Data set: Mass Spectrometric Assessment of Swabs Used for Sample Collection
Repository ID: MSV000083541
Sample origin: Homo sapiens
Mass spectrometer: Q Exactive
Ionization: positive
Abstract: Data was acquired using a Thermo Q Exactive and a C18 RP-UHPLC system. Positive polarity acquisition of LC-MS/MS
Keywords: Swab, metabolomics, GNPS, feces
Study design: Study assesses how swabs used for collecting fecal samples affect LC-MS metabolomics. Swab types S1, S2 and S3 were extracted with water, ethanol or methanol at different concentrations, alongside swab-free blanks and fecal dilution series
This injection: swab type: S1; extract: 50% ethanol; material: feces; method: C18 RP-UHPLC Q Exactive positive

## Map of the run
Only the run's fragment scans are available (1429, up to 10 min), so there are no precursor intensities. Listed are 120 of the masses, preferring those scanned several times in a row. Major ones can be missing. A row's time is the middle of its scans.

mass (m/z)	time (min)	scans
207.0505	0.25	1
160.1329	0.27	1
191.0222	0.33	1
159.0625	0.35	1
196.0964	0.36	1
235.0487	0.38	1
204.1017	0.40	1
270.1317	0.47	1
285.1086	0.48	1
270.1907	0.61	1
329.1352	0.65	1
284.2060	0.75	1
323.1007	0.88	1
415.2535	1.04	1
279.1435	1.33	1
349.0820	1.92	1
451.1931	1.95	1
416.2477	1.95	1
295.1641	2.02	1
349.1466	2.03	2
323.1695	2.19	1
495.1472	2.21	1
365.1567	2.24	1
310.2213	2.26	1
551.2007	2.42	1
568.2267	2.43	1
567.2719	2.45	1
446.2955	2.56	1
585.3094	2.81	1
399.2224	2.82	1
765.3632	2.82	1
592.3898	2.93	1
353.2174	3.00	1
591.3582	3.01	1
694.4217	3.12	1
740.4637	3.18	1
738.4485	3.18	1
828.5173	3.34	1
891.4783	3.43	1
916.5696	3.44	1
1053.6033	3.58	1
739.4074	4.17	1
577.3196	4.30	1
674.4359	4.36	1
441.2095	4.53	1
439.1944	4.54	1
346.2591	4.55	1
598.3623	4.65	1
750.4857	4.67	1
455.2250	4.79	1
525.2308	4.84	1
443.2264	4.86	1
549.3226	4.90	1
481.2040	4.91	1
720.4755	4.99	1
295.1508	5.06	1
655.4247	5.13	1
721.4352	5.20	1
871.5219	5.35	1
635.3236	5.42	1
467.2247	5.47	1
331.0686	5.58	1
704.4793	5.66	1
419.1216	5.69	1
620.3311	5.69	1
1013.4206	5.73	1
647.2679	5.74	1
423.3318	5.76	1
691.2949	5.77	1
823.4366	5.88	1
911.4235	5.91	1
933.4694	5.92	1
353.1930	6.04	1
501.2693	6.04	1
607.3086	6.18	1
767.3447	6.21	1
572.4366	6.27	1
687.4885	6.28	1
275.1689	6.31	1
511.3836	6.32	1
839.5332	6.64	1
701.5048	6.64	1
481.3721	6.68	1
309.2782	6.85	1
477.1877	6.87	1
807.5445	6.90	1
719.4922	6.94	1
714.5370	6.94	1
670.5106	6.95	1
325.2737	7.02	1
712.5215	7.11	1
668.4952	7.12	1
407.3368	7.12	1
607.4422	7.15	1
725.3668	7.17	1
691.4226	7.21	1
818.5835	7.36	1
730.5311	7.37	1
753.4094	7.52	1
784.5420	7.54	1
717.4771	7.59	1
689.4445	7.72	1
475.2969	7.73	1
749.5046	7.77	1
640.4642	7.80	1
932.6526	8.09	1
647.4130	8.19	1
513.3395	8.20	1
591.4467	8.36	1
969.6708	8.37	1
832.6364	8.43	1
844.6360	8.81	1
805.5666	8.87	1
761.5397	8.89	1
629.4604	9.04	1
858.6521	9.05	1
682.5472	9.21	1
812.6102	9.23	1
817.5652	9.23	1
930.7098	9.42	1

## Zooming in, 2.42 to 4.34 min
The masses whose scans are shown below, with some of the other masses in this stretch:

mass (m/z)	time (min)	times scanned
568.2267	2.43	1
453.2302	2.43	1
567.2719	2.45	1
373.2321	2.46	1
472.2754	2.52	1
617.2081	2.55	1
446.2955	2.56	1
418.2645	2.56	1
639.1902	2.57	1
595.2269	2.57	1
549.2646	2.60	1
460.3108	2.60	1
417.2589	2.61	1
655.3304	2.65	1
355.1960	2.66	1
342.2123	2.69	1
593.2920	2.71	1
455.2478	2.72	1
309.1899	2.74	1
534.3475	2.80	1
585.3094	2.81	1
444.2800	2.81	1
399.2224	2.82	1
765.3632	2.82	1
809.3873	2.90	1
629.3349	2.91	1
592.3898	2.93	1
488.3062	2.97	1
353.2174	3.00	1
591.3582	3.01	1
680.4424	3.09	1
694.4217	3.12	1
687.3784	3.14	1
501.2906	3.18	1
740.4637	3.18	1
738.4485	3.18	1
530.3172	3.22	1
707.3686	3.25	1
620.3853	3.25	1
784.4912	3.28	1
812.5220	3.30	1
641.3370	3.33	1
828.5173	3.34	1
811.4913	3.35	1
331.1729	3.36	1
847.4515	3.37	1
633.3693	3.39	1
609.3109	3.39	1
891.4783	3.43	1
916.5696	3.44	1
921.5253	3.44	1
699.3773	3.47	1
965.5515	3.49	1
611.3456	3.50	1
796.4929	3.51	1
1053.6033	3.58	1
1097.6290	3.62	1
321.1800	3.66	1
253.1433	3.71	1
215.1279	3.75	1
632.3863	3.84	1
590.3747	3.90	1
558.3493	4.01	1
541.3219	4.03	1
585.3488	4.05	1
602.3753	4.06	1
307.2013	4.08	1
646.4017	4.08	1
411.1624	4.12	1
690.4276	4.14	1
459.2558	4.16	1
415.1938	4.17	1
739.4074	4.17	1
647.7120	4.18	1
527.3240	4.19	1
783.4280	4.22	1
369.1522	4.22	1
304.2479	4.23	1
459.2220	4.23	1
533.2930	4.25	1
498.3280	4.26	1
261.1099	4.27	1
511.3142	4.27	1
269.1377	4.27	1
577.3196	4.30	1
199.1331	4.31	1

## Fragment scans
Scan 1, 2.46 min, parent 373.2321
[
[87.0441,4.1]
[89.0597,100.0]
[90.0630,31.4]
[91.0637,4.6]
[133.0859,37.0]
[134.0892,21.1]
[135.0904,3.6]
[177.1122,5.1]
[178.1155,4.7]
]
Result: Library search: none. Formula: undetermined. By mass alone: 89.0597 C4H9O2+. Possible markers: 89.0597 (polyethylene glycol unit).

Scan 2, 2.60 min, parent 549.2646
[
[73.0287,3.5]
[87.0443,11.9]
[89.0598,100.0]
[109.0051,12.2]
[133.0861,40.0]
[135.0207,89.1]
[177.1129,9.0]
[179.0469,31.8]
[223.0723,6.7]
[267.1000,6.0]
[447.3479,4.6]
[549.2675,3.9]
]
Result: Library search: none. Tentative formulas, best first: C27H42NaO10+ 0.13. By mass alone: 89.0598 C4H9O2+, 87.0443 C4H7O2+. Possible markers: 89.0598 (polyethylene glycol unit).

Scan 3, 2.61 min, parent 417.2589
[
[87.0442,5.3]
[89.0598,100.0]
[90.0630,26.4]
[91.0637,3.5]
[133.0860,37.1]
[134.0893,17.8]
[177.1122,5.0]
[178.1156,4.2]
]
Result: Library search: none. Tentative formulas, best first: C20H37N2O7+ 0.27. By mass alone: 89.0598 C4H9O2+, 87.0442 C4H7O2+. Possible markers: 89.0598 (polyethylene glycol unit).

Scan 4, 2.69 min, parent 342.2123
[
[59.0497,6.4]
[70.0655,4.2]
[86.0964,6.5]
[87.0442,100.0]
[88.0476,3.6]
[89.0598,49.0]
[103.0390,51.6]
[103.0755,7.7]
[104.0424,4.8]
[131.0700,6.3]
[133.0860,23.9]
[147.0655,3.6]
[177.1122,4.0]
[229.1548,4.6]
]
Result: Ion C14H32NO8+, likely [M+NH4]+ of C14H28O8; structure open. (p = 0.97).
Chance of each structure for C14H28O8 [M+NH4]+:
- COCCOCCOCCOCCOCCOCC(=O)OC, p=19%
- formylmethyl hexaethylene glycol, O=CCOCCOCCOCCOCCOCCOCCO, p=4%
- COC(=O)CCOCCOCCOCCOCCOCCO, p=4%
- none of these, p=73%
Annotated peaks:
- 131.0700 C6H11O3+
- 103.0755 C5H11O2+
- 103.0390 C4H7O3+
- 89.0598 C4H9O2+
- 87.0442 C4H7O2+
- 59.0497 C3H7O+

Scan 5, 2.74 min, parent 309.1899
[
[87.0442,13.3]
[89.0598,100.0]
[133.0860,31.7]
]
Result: Ion C14H29O7+, likely [M+H]+ of C14H28O7; structure open. (p = 0.91).
Chance of each structure:
- 21-Crown-7, C1COCCOCCOCCOCCOCCOCCO1 as [M+H]+, p=41%
- heptaethylene glycol, OCCOCCOCCOCCOCCOCCOCCO as [M+H-H2O]+, p=40%
- none of these, p=19%
Annotated peaks:
- 89.0598 C4H9O2+
- 87.0442 C4H7O2+

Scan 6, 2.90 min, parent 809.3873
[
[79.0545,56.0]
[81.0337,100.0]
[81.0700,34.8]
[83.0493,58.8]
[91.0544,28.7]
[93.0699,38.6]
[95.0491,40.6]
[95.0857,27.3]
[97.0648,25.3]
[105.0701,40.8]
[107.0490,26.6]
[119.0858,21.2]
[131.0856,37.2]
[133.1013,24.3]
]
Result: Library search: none. Formula: undetermined. By mass alone: 131.0856 C10H11+, 119.0858 C9H11+, 107.0490 C7H7O+, 105.0701 C8H9+, 97.0648 C6H9O+, 95.0857 C7H11+, 95.0491 C6H7O+, 93.0699 C7H9+, 91.0544 C7H7+, 83.0493 C5H7O+, 81.0700 C6H9+, 81.0337 C5H5O+, 79.0545 C6H7+. Possible markers: 91.0544 (benzyl or tropylium).

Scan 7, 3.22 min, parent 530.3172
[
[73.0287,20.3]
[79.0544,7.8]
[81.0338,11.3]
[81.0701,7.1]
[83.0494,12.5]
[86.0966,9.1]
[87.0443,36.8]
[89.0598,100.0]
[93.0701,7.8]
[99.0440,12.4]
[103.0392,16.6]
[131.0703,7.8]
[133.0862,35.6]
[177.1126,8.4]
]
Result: Tentative composition C23H48NO12+. Another ion of the same compound would help confirm this. (p = 0.73).
Annotated peaks:
- 131.0703 C6H11O3+
- 103.0392 C4H7O3+
- 99.0440 C5H7O2+
- 93.0701 C7H9+
- 89.0598 C4H9O2+
- 87.0443 C4H7O2+
- 86.0966 C5H12N+
- 83.0494 C5H7O+
- 81.0701 C6H9+
- 81.0338 C5H5O+
- 79.0544 C6H7+
- 73.0287 C3H5O2+

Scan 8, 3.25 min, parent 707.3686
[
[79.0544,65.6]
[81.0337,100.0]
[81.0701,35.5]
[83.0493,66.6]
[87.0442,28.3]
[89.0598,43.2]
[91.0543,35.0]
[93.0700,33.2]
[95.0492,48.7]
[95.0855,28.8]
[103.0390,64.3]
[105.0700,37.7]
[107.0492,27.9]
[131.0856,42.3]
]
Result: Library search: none. Tentative formulas, best first: C30H59O18+ 0.61. If right, neutral C30H58O18, [M+H]+. Under C30H59O18+: fragment formulas: 131.0856 C10H11+, 107.0492 C7H7O+, 105.0700 C8H9+, 103.0390 C4H7O3+, 95.0855 C7H11+, 95.0492 C6H7O+, 93.0700 C7H9+, 91.0543 C7H7+, 89.0598 C4H9O2+, 87.0442 C4H7O2+, 83.0493 C5H7O+, 81.0701 C6H9+, 81.0337 C5H5O+, 79.0544 C6H7+.

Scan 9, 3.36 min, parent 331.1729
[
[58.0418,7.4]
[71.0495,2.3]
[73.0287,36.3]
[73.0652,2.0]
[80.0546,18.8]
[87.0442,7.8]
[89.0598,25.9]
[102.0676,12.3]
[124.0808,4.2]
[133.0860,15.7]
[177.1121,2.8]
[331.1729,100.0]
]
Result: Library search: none. Formula: undetermined. By mass alone: 89.0598 C4H9O2+, 87.0442 C4H7O2+, 73.0652 C4H9O+, 73.0287 C3H5O2+, 71.0495 C4H7O+. Possible markers: 89.0598 (polyethylene glycol unit).

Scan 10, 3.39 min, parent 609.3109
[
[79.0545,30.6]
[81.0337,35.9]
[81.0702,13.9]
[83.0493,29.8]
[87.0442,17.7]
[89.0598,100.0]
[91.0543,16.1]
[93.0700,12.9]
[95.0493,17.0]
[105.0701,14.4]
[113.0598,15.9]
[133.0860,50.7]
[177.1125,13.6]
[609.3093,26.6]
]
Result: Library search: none. Tentative formulas, best first: C28H49O14+ 0.82. If right, neutral C28H48O14, [M+H]+. Under C28H49O14+: fragment formulas: 113.0598 C6H9O2+, 105.0701 C8H9+, 95.0493 C6H7O+, 93.0700 C7H9+, 91.0543 C7H7+, 89.0598 C4H9O2+, 87.0442 C4H7O2+, 83.0493 C5H7O+, 81.0702 C6H9+, 81.0337 C5H5O+, 79.0545 C6H7+.

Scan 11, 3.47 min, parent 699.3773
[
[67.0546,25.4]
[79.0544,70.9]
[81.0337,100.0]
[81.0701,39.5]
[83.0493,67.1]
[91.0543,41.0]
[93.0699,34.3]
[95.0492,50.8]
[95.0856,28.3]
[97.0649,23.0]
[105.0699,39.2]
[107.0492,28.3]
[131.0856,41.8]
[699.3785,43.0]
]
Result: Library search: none. Tentative formulas, best first: C32H59O16+ 0.41. By mass alone: 131.0856 C10H11+, 107.0492 C7H7O+, 105.0699 C8H9+, 97.0649 C6H9O+, 95.0856 C7H11+, 95.0492 C6H7O+, 93.0699 C7H9+, 91.0543 C7H7+, 83.0493 C5H7O+, 81.0701 C6H9+, 81.0337 C5H5O+, 79.0544 C6H7+, 67.0546 C5H7+. Possible markers: 91.0543 (benzyl or tropylium).

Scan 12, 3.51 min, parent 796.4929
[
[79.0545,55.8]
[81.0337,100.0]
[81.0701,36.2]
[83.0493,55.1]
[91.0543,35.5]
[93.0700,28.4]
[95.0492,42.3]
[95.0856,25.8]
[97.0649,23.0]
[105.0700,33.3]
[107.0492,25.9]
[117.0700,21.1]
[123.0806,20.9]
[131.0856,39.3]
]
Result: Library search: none. Formula: undetermined. By mass alone: 131.0856 C10H11+, 123.0806 C8H11O+, 117.0700 C9H9+, 107.0492 C7H7O+, 105.0700 C8H9+, 97.0649 C6H9O+, 95.0856 C7H11+, 95.0492 C6H7O+, 93.0700 C7H9+, 91.0543 C7H7+, 83.0493 C5H7O+, 81.0701 C6H9+, 81.0337 C5H5O+, 79.0545 C6H7+. Possible markers: 91.0543 (benzyl or tropylium).

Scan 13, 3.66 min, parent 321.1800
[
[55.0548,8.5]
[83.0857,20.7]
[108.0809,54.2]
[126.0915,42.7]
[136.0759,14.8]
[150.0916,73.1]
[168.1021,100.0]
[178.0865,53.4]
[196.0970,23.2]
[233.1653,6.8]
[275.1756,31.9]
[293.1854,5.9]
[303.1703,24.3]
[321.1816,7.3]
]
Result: Ion C17H25N2O4+, likely [M+H]+ of C17H24N2O4; structure open. (p = 0.92).
Annotated peaks:
- 321.1816 C17H25N2O4+ (precursor)
- 303.1703 C17H23N2O3+ loss of H2O
- 293.1854 C16H25N2O3+ loss of CO
- 275.1756 C16H23N2O2+ loss of CH2O2
- 233.1653 C14H21N2O+ loss of C3H4O3
- 196.0970 C10H14NO3+
- 178.0865 C10H12NO2+
- 168.1021 C9H14NO2+
- 150.0916 C9H12NO+
- 136.0759 C8H10NO+
- 126.0915 C7H12NO+
- 108.0809 C7H10N+
- 83.0857 C6H11+
- 55.0548 C4H7+

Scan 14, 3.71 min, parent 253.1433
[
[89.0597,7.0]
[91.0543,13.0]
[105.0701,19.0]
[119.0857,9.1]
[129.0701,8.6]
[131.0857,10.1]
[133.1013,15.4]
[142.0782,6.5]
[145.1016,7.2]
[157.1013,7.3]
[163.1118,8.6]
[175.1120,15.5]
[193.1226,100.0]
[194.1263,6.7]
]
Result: Ion C14H21O4+, likely [M+H]+ of C14H20O4; structure open. (p = 0.91).
Chance of each structure for C14H20O4 [M+H]+:
- CC(=O)OCCC12CCCCC13C=COC(C2)O3, p=23%
- C=C1CC2CC3CCCC(O)C13C(OC(C)=O)O2, p=10%
- CC(=O)OC1C=C2CCC3(CC2CC1)OCCO3, p=3%
- none of these, p=64%
Annotated peaks:
- 193.1226 C12H17O2+ loss of C2H4O2
- 175.1120 C12H15O+ loss of C2H6O3
- 163.1118 C11H15O+ loss of C3H6O3
- 157.1013 C12H13+
- 145.1016 C11H13+
- 131.0857 C10H11+
- 129.0701 C10H9+
- 119.0857 C9H11+
- 105.0701 C8H9+
- 91.0543 C7H7+

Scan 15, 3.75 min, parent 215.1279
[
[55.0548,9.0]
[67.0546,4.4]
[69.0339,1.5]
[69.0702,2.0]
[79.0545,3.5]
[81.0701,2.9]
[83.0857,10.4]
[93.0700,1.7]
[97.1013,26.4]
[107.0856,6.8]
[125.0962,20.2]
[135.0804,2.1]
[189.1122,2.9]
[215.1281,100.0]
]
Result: The ion is C11H19O4+. (p = 1.00).
Annotated peaks:
- 215.1281 C11H19O4+ (precursor)
- 189.1122 C9H17O4+ loss of C2H2
- 135.0804 C9H11O+
- 125.0962 C8H13O+ loss of C3H6O3
- 107.0856 C8H11+
- 97.1013 C7H13+
- 93.0700 C7H9+
- 83.0857 C6H11+
- 81.0701 C6H9+
- 79.0545 C6H7+
- 69.0702 C5H9+
- 69.0339 C4H5O+
- 67.0546 C5H7+
- 55.0548 C4H7+

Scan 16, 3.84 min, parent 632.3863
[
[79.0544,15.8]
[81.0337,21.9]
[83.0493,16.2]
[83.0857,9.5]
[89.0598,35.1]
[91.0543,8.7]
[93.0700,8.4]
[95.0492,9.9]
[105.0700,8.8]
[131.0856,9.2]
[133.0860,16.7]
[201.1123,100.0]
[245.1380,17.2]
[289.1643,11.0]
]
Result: Ion C28H58NO14+, likely [M+NH4]+ of C28H54O14; structure open. (p = 0.91).
Chance of each structure for C28H54O14 [M+NH4]+:
- O=C(CCCCCCC(=O)OCCOCCOCCOCCOCCO)OCCOCCOCCOCCOCCO (in silico), p=13%
- O=C(O)CCCCCCC(=O)OCCOCCOCCOCCOCCOCCOCCOCCOCCOCCO (in silico), p=6%
- none of these, p=81%
Annotated peaks:
- 289.1643 C14H25O6+
- 245.1380 C12H21O5+
- 201.1123 C10H17O4+
- 131.0856 C10H11+
- 105.0700 C8H9+
- 95.0492 C6H7O+
- 93.0700 C7H9+
- 91.0543 C7H7+
- 89.0598 C4H9O2+
- 83.0857 C6H11+
- 83.0493 C5H7O+
- 81.0337 C5H5O+
- 79.0544 C6H7+

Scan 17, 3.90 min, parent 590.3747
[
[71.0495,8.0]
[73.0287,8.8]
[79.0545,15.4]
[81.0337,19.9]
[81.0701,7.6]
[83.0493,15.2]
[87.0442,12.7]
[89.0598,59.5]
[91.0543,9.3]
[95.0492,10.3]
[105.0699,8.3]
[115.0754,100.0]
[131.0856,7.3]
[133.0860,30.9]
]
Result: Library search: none. Tentative formulas, best first: C26H56NO13+ 0.32. By mass alone: 131.0856 C10H11+, 115.0754 C6H11O2+, 105.0699 C8H9+, 95.0492 C6H7O+, 91.0543 C7H7+, 89.0598 C4H9O2+, 87.0442 C4H7O2+, 83.0493 C5H7O+, 81.0701 C6H9+, 81.0337 C5H5O+, 79.0545 C6H7+, 73.0287 C3H5O2+, 71.0495 C4H7O+. Possible markers: 89.0598 (polyethylene glycol unit).

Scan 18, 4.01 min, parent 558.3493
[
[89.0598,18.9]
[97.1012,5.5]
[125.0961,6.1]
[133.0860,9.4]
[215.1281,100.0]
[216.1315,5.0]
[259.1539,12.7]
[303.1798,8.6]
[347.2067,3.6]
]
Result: Ion C25H52NO12+, likely [M+NH4]+ of C25H48O12; structure open. (p = 1.00).
Chance of each structure for C25H48O12 [M+NH4]+:
- O=C(O)CCCCCCCC(=O)OCCOCCOCCOCCOCCOCCOCCOCCO (in silico), p=13%
- O=C(CCCCCCCC(=O)OCCOCCOCCOCCO)OCCOCCOCCOCCO (in silico), p=9%
- none of these, p=78%
Annotated peaks:
- 303.1798 C15H27O6+
- 259.1539 C13H23O5+
- 215.1281 C11H19O4+
- 125.0961 C8H13O+
- 97.1012 C7H13+
- 89.0598 C4H9O2+

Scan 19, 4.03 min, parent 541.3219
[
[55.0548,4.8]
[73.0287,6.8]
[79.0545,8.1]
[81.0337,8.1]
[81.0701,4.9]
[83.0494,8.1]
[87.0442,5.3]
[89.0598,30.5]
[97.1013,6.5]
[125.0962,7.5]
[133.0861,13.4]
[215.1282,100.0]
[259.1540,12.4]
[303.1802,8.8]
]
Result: Appears at about the same time as scan 18, and the two masses fit one molecule, C25H48O12, as [M+NH4]+ there and [M+H]+ here. That would make the ion C25H49O12+.
Chance of each structure for C25H48O12 [M+H]+:
- O=C(CCCCCCCC(=O)OCCOCCOCCOCCO)OCCOCCOCCOCCO (in silico), p=9%
- O=C(O)CCCCCCCC(=O)OCCOCCOCCOCCOCCOCCOCCOCCO (in silico), p=7%
- none of these, p=84%
Annotated peaks:
- 303.1802 C15H27O6+
- 259.1540 C13H23O5+
- 215.1282 C11H19O4+
- 125.0962 C8H13O+
- 97.1013 C7H13+
- 89.0598 C4H9O2+
- 87.0442 C4H7O2+
- 83.0494 C5H7O+
- 81.0701 C6H9+
- 81.0337 C5H5O+
- 79.0545 C6H7+
- 73.0287 C3H5O2+
- 55.0548 C4H7+

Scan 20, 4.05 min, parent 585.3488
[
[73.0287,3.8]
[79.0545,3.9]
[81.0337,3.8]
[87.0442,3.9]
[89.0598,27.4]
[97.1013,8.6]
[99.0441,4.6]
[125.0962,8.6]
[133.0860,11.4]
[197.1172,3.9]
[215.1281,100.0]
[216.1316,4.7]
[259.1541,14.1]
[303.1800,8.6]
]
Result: The ion is C27H53O13+. (p = 0.94).
Annotated peaks:
- 303.1800 C15H27O6+
- 259.1541 C13H23O5+
- 215.1281 C11H19O4+
- 125.0962 C8H13O+
- 99.0441 C5H7O2+
- 97.1013 C7H13+
- 89.0598 C4H9O2+

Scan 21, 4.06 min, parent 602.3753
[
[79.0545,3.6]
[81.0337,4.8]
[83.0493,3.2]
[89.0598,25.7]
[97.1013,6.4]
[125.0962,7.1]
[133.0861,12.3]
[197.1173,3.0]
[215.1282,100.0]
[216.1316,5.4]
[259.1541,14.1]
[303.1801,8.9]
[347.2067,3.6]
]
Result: Ion C27H56NO13+, likely [M+NH4]+ of C27H52O13; structure open. (p = 0.96).
Chance of each structure for C27H52O13 [M+NH4]+:
- O=C(O)CCCCCCCC(=O)OCCOCCOCCOCCOCCOCCOCCOCCOCCO (in silico), p=15%
- O=C(CCCCCCCC(=O)OCCOCCOCCOCCOCCO)OCCOCCOCCOCCO (in silico), p=7%
- none of these, p=78%
Annotated peaks:
- 303.1801 C15H27O6+
- 259.1541 C13H23O5+
- 215.1282 C11H19O4+
- 125.0962 C8H13O+
- 97.1013 C7H13+
- 89.0598 C4H9O2+
- 81.0337 C5H5O+

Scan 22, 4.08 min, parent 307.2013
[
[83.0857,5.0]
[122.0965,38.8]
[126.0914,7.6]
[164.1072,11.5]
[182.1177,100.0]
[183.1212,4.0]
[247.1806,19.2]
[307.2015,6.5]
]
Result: Tentative composition C17H27N2O3+. (p = 0.51).
Annotated peaks:
- 307.2015 C17H27N2O3+ (precursor)
- 247.1806 C15H23N2O+ loss of C2H4O2
- 182.1177 C10H16NO2+
- 164.1072 C10H14NO+
- 126.0914 C7H12NO+
- 122.0965 C8H12N+
- 83.0857 C6H11+

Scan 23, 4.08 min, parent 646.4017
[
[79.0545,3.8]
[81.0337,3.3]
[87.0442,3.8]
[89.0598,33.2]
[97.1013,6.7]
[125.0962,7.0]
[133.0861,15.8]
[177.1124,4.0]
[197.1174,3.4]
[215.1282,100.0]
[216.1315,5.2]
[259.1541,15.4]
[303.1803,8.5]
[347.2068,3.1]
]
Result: Ion C29H60NO14+, likely [M+NH4]+ of C29H56O14; structure open. (p = 0.98).
Chance of each structure for C29H56O14 [M+NH4]+:
- O=C(O)CCCCCCCC(=O)OCCOCCOCCOCCOCCOCCOCCOCCOCCOCCO (in silico), p=16%
- none of these, p=84%
Annotated peaks:
- 303.1803 C15H27O6+
- 259.1541 C13H23O5+
- 215.1282 C11H19O4+
- 125.0962 C8H13O+
- 97.1013 C7H13+
- 89.0598 C4H9O2+

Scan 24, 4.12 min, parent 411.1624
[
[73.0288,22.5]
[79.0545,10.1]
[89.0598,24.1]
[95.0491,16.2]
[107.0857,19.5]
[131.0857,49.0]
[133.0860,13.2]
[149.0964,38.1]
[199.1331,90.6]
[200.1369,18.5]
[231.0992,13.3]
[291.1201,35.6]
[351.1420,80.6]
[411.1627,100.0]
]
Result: Ion C18H28NaO9+, likely [M+Na]+ of C18H28O9; structure open. (p = 0.97).
Chance of each structure for C18H28O9 [M+Na]+:
- CC(=O)OCC(OC(C)=O)C1(C)CCC(C(C)(COC(C)=O)OC(C)=O)O1, p=9%
- CC(=O)OCC(C)C(OC(C)=O)C1OC(OC(C)=O)CC(OC(C)=O)C1C, p=3%
- none of these, p=88%
Annotated peaks:
- 411.1627 C18H28NaO9+ (precursor)
- 351.1420 C16H24NaO7+ loss of C2H4O2
- 291.1201 C14H20NaO5+
- 231.0992 C12H16NaO3+
- 199.1331 C11H19O3+
- 149.0964 C10H13O+
- 131.0857 C10H11+
- 107.0857 C8H11+
- 95.0491 C6H7O+
- 89.0598 C4H9O2+
- 79.0545 C6H7+
- 73.0288 C3H5O2+

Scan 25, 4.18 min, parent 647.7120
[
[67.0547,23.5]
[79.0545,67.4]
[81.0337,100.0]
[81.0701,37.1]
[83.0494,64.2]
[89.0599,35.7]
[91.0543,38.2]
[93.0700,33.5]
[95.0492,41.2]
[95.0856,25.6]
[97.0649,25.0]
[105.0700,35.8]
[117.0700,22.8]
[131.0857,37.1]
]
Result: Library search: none. Formula: undetermined. By mass alone: 131.0857 C10H11+, 117.0700 C9H9+, 105.0700 C8H9+, 97.0649 C6H9O+, 95.0856 C7H11+, 95.0492 C6H7O+, 93.0700 C7H9+, 91.0543 C7H7+, 89.0599 C4H9O2+, 83.0494 C5H7O+, 81.0701 C6H9+, 81.0337 C5H5O+, 79.0545 C6H7+, 67.0547 C5H7+. Possible markers: 91.0543 (benzyl or tropylium), 89.0599 (polyethylene glycol unit).

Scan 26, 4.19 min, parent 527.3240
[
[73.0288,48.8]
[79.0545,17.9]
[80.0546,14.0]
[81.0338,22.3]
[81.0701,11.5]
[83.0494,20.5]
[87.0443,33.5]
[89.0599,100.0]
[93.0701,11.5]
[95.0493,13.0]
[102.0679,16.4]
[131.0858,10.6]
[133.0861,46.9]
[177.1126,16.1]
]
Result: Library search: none. Tentative formulas, best first: C25H51O9S+ 0.09. By mass alone: 131.0858 C10H11+, 95.0493 C6H7O+, 93.0701 C7H9+, 89.0599 C4H9O2+, 87.0443 C4H7O2+, 83.0494 C5H7O+, 81.0701 C6H9+, 81.0338 C5H5O+, 79.0545 C6H7+, 73.0288 C3H5O2+. Possible markers: 89.0599 (polyethylene glycol unit).

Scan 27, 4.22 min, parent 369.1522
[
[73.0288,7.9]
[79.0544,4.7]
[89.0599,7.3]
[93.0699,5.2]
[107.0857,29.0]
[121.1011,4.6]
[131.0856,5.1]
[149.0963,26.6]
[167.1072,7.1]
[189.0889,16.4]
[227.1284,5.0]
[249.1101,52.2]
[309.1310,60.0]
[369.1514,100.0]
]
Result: Ion C16H26NaO8+, likely [M+Na]+ of C16H26O8; structure open. (p = 0.95).
Annotated peaks:
- 369.1514 C16H26NaO8+ (precursor)
- 309.1310 C14H22NaO6+ loss of C2H4O2
- 249.1101 C12H18NaO4+
- 227.1284 C12H19O4+
- 189.0889 C10H14NaO2+
- 167.1072 C10H15O2+
- 149.0963 C10H13O+
- 131.0856 C10H11+
- 121.1011 C9H13+
- 107.0857 C8H11+
- 93.0699 C7H9+
- 89.0599 C4H9O2+
- 79.0544 C6H7+
- 73.0288 C3H5O2+

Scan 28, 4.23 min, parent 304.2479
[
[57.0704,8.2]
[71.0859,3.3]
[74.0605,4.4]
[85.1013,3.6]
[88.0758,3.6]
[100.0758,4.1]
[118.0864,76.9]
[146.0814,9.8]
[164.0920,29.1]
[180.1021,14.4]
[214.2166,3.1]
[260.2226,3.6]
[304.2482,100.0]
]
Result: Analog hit: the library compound | CCCCCCCCC(C)NC(C(=O)O)C(C)O | [M+H]+ | delta +44.0262 | +C2H4O. 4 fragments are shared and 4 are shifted. Formula C16H33NO4, [M+H]+. Treat the relationship as a lead only.
Annotated peaks:
- 304.2482 C16H34NO4+ (precursor)
- 260.2226 C14H30NO3+ loss of C2H4O
- 214.2166 C13H28NO+ loss of C3H6O3
- 164.0920 C6H14NO4+
- 146.0814 C6H12NO3+
- 118.0864 C5H12NO2+
- 100.0758 C5H10NO+
- 85.1013 C6H13+
- 74.0605 C3H8NO+
- 71.0859 C5H11+
- 57.0704 C4H9+

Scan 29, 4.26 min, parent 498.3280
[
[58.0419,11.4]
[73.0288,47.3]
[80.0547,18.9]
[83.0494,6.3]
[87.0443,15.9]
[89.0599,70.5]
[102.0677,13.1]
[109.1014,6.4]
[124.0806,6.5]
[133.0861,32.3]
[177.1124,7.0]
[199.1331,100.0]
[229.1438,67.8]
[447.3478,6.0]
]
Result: Ion C23H48NO10+, likely [M+NH4]+ of C23H44O10; structure open. (p = 0.79).
Annotated peaks:
- 229.1438 C12H21O4+
- 199.1331 C11H19O3+
- 109.1014 C8H13+
- 89.0599 C4H9O2+
- 87.0443 C4H7O2+
- 83.0494 C5H7O+
- 73.0288 C3H5O2+

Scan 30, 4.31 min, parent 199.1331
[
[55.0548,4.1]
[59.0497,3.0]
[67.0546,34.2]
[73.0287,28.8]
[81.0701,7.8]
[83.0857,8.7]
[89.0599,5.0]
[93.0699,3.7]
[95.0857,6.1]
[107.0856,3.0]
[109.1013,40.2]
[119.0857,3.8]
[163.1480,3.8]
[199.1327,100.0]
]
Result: The ion is C11H19O3+. (p = 0.97).
Annotated peaks:
- 199.1327 C11H19O3+ (precursor)
- 119.0857 C9H11+
- 109.1013 C8H13+ loss of C3H6O3
- 107.0856 C8H11+ loss of C3H8O3
- 95.0857 C7H11+
- 93.0699 C7H9+
- 83.0857 C6H11+
- 81.0701 C6H9+
- 73.0287 C3H5O2+
- 67.0546 C5H7+
- 59.0497 C3H7O+
- 55.0548 C4H7+

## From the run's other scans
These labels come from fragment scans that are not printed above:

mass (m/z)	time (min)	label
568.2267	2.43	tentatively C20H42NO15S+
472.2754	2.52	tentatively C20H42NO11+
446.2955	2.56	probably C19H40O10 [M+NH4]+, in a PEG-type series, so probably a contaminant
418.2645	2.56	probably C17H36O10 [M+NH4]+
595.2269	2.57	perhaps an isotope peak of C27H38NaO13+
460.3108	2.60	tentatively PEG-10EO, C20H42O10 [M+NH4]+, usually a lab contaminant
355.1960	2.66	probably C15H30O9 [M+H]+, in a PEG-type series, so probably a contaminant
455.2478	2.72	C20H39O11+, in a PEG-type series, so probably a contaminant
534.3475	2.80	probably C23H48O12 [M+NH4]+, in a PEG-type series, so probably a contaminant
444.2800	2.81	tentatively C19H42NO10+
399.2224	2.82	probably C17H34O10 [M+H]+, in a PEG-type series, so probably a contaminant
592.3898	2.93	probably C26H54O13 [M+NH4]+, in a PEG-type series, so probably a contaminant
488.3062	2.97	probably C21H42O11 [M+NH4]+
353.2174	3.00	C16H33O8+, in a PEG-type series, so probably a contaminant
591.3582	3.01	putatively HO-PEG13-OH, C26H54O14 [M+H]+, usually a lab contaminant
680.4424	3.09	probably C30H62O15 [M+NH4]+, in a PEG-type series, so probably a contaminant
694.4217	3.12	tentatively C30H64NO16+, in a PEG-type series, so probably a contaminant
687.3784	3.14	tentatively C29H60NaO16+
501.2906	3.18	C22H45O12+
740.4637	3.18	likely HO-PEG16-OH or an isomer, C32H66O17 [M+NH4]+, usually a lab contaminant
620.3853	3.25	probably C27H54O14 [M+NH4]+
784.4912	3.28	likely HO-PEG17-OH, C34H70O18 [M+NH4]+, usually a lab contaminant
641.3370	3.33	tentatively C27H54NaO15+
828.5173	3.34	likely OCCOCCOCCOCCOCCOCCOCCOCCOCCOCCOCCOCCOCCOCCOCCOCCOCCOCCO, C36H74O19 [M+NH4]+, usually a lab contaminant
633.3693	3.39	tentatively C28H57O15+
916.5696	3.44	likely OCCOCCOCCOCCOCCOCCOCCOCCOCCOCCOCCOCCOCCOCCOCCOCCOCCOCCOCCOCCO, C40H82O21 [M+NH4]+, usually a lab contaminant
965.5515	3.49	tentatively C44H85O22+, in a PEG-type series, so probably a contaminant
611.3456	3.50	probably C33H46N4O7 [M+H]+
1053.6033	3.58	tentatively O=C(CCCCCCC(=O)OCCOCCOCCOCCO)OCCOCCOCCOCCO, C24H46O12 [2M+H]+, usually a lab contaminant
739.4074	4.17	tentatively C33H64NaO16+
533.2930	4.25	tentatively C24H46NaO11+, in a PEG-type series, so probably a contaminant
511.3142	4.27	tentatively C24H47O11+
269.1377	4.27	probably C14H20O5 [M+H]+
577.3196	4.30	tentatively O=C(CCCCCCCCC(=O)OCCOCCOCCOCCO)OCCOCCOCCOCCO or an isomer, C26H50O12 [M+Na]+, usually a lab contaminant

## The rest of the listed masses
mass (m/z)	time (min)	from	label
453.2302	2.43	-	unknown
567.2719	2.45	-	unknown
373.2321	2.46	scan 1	unknown
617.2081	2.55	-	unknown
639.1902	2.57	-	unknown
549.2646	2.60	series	likely a PEG-type polymer or detergent, in a series 44.026 Da apart in neutral mass
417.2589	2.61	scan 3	unknown
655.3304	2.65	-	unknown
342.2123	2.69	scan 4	probably C14H28O8 [M+NH4]+
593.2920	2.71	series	likely a PEG-type polymer or detergent, in a series 44.026 Da apart in neutral mass
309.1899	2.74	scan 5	probably C14H28O7 [M+H]+, in a PEG-type series, so probably a contaminant
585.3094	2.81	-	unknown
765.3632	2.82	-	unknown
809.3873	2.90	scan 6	unknown
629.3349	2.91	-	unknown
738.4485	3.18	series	likely a PEG-type polymer or detergent, in a series 44.026 Da apart in neutral mass
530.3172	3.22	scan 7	tentatively C23H48NO12+
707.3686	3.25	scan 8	unknown
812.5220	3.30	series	likely a PEG-type polymer or detergent, in a series 44.026 Da apart in neutral mass
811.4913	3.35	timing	probably [M+H]+ of the molecule that gives 828.5173 (C36H74O19), usually a lab contaminant
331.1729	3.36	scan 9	unknown
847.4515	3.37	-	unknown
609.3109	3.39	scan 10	unknown
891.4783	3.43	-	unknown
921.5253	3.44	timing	probably [M+Na]+ of the molecule that gives 916.5696 (C40H82O21), usually a lab contaminant
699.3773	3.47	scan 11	unknown
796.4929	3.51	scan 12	unknown
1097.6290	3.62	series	likely a PEG-type polymer or detergent, in a series 44.026 Da apart in neutral mass
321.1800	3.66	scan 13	probably C17H24N2O4 [M+H]+
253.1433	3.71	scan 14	probably C14H20O4 [M+H]+
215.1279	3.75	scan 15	C11H19O4+
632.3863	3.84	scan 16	probably C28H54O14 [M+NH4]+
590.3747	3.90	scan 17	unknown
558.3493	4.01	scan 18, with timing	probably [M+NH4]+ of the molecule that gives 541.3219 (C25H48O12)
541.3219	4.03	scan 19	probably C25H48O12 [M+H]+
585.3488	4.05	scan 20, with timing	probably [M+H]+ of the molecule that gives 602.3753 (C27H52O13), in a PEG-type series, so probably a contaminant
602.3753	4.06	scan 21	probably C27H52O13 [M+NH4]+, in a PEG-type series, so probably a contaminant
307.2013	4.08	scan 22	tentatively C17H27N2O3+
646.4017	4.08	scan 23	probably C29H56O14 [M+NH4]+, in a PEG-type series, so probably a contaminant
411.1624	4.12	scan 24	probably C18H28O9 [M+Na]+
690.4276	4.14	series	likely a PEG-type polymer or detergent, in a series 44.026 Da apart in neutral mass
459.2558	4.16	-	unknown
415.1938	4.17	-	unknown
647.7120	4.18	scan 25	unknown
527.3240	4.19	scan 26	unknown
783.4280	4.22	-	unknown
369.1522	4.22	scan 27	probably C16H26O8 [M+Na]+
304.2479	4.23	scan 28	probably C16H33NO4 [M+H]+
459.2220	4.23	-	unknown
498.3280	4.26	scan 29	probably C23H44O10 [M+NH4]+
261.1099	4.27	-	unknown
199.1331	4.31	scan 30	C11H19O3+

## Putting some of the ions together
- At 3.34 min, 2 masses probably come from one molecule, likely OCCOCCOCCOCCOCCOCCOCCOCCOCCOCCOCCOCCOCCOCCOCCOCCOCCOCCO (C36H74O19), usually a lab contaminant: 828.5173 [M+NH4]+ and 811.4913 [M+H]+.
- At 3.44 min, 2 masses probably come from one molecule, likely OCCOCCOCCOCCOCCOCCOCCOCCOCCOCCOCCOCCOCCOCCOCCOCCOCCOCCOCCOCCO (C40H82O21), usually a lab contaminant: 916.5696 [M+NH4]+ and 921.5253 [M+Na]+.
- At 4.03 min, 2 masses probably come from one molecule, C25H48O12: 541.3219 [M+H]+ and 558.3493 [M+NH4]+.
- At 4.06 min, 2 masses probably come from one molecule, C27H52O13, in a PEG-type series, so probably a contaminant: 602.3753 [M+NH4]+ and 585.3488 [M+H]+.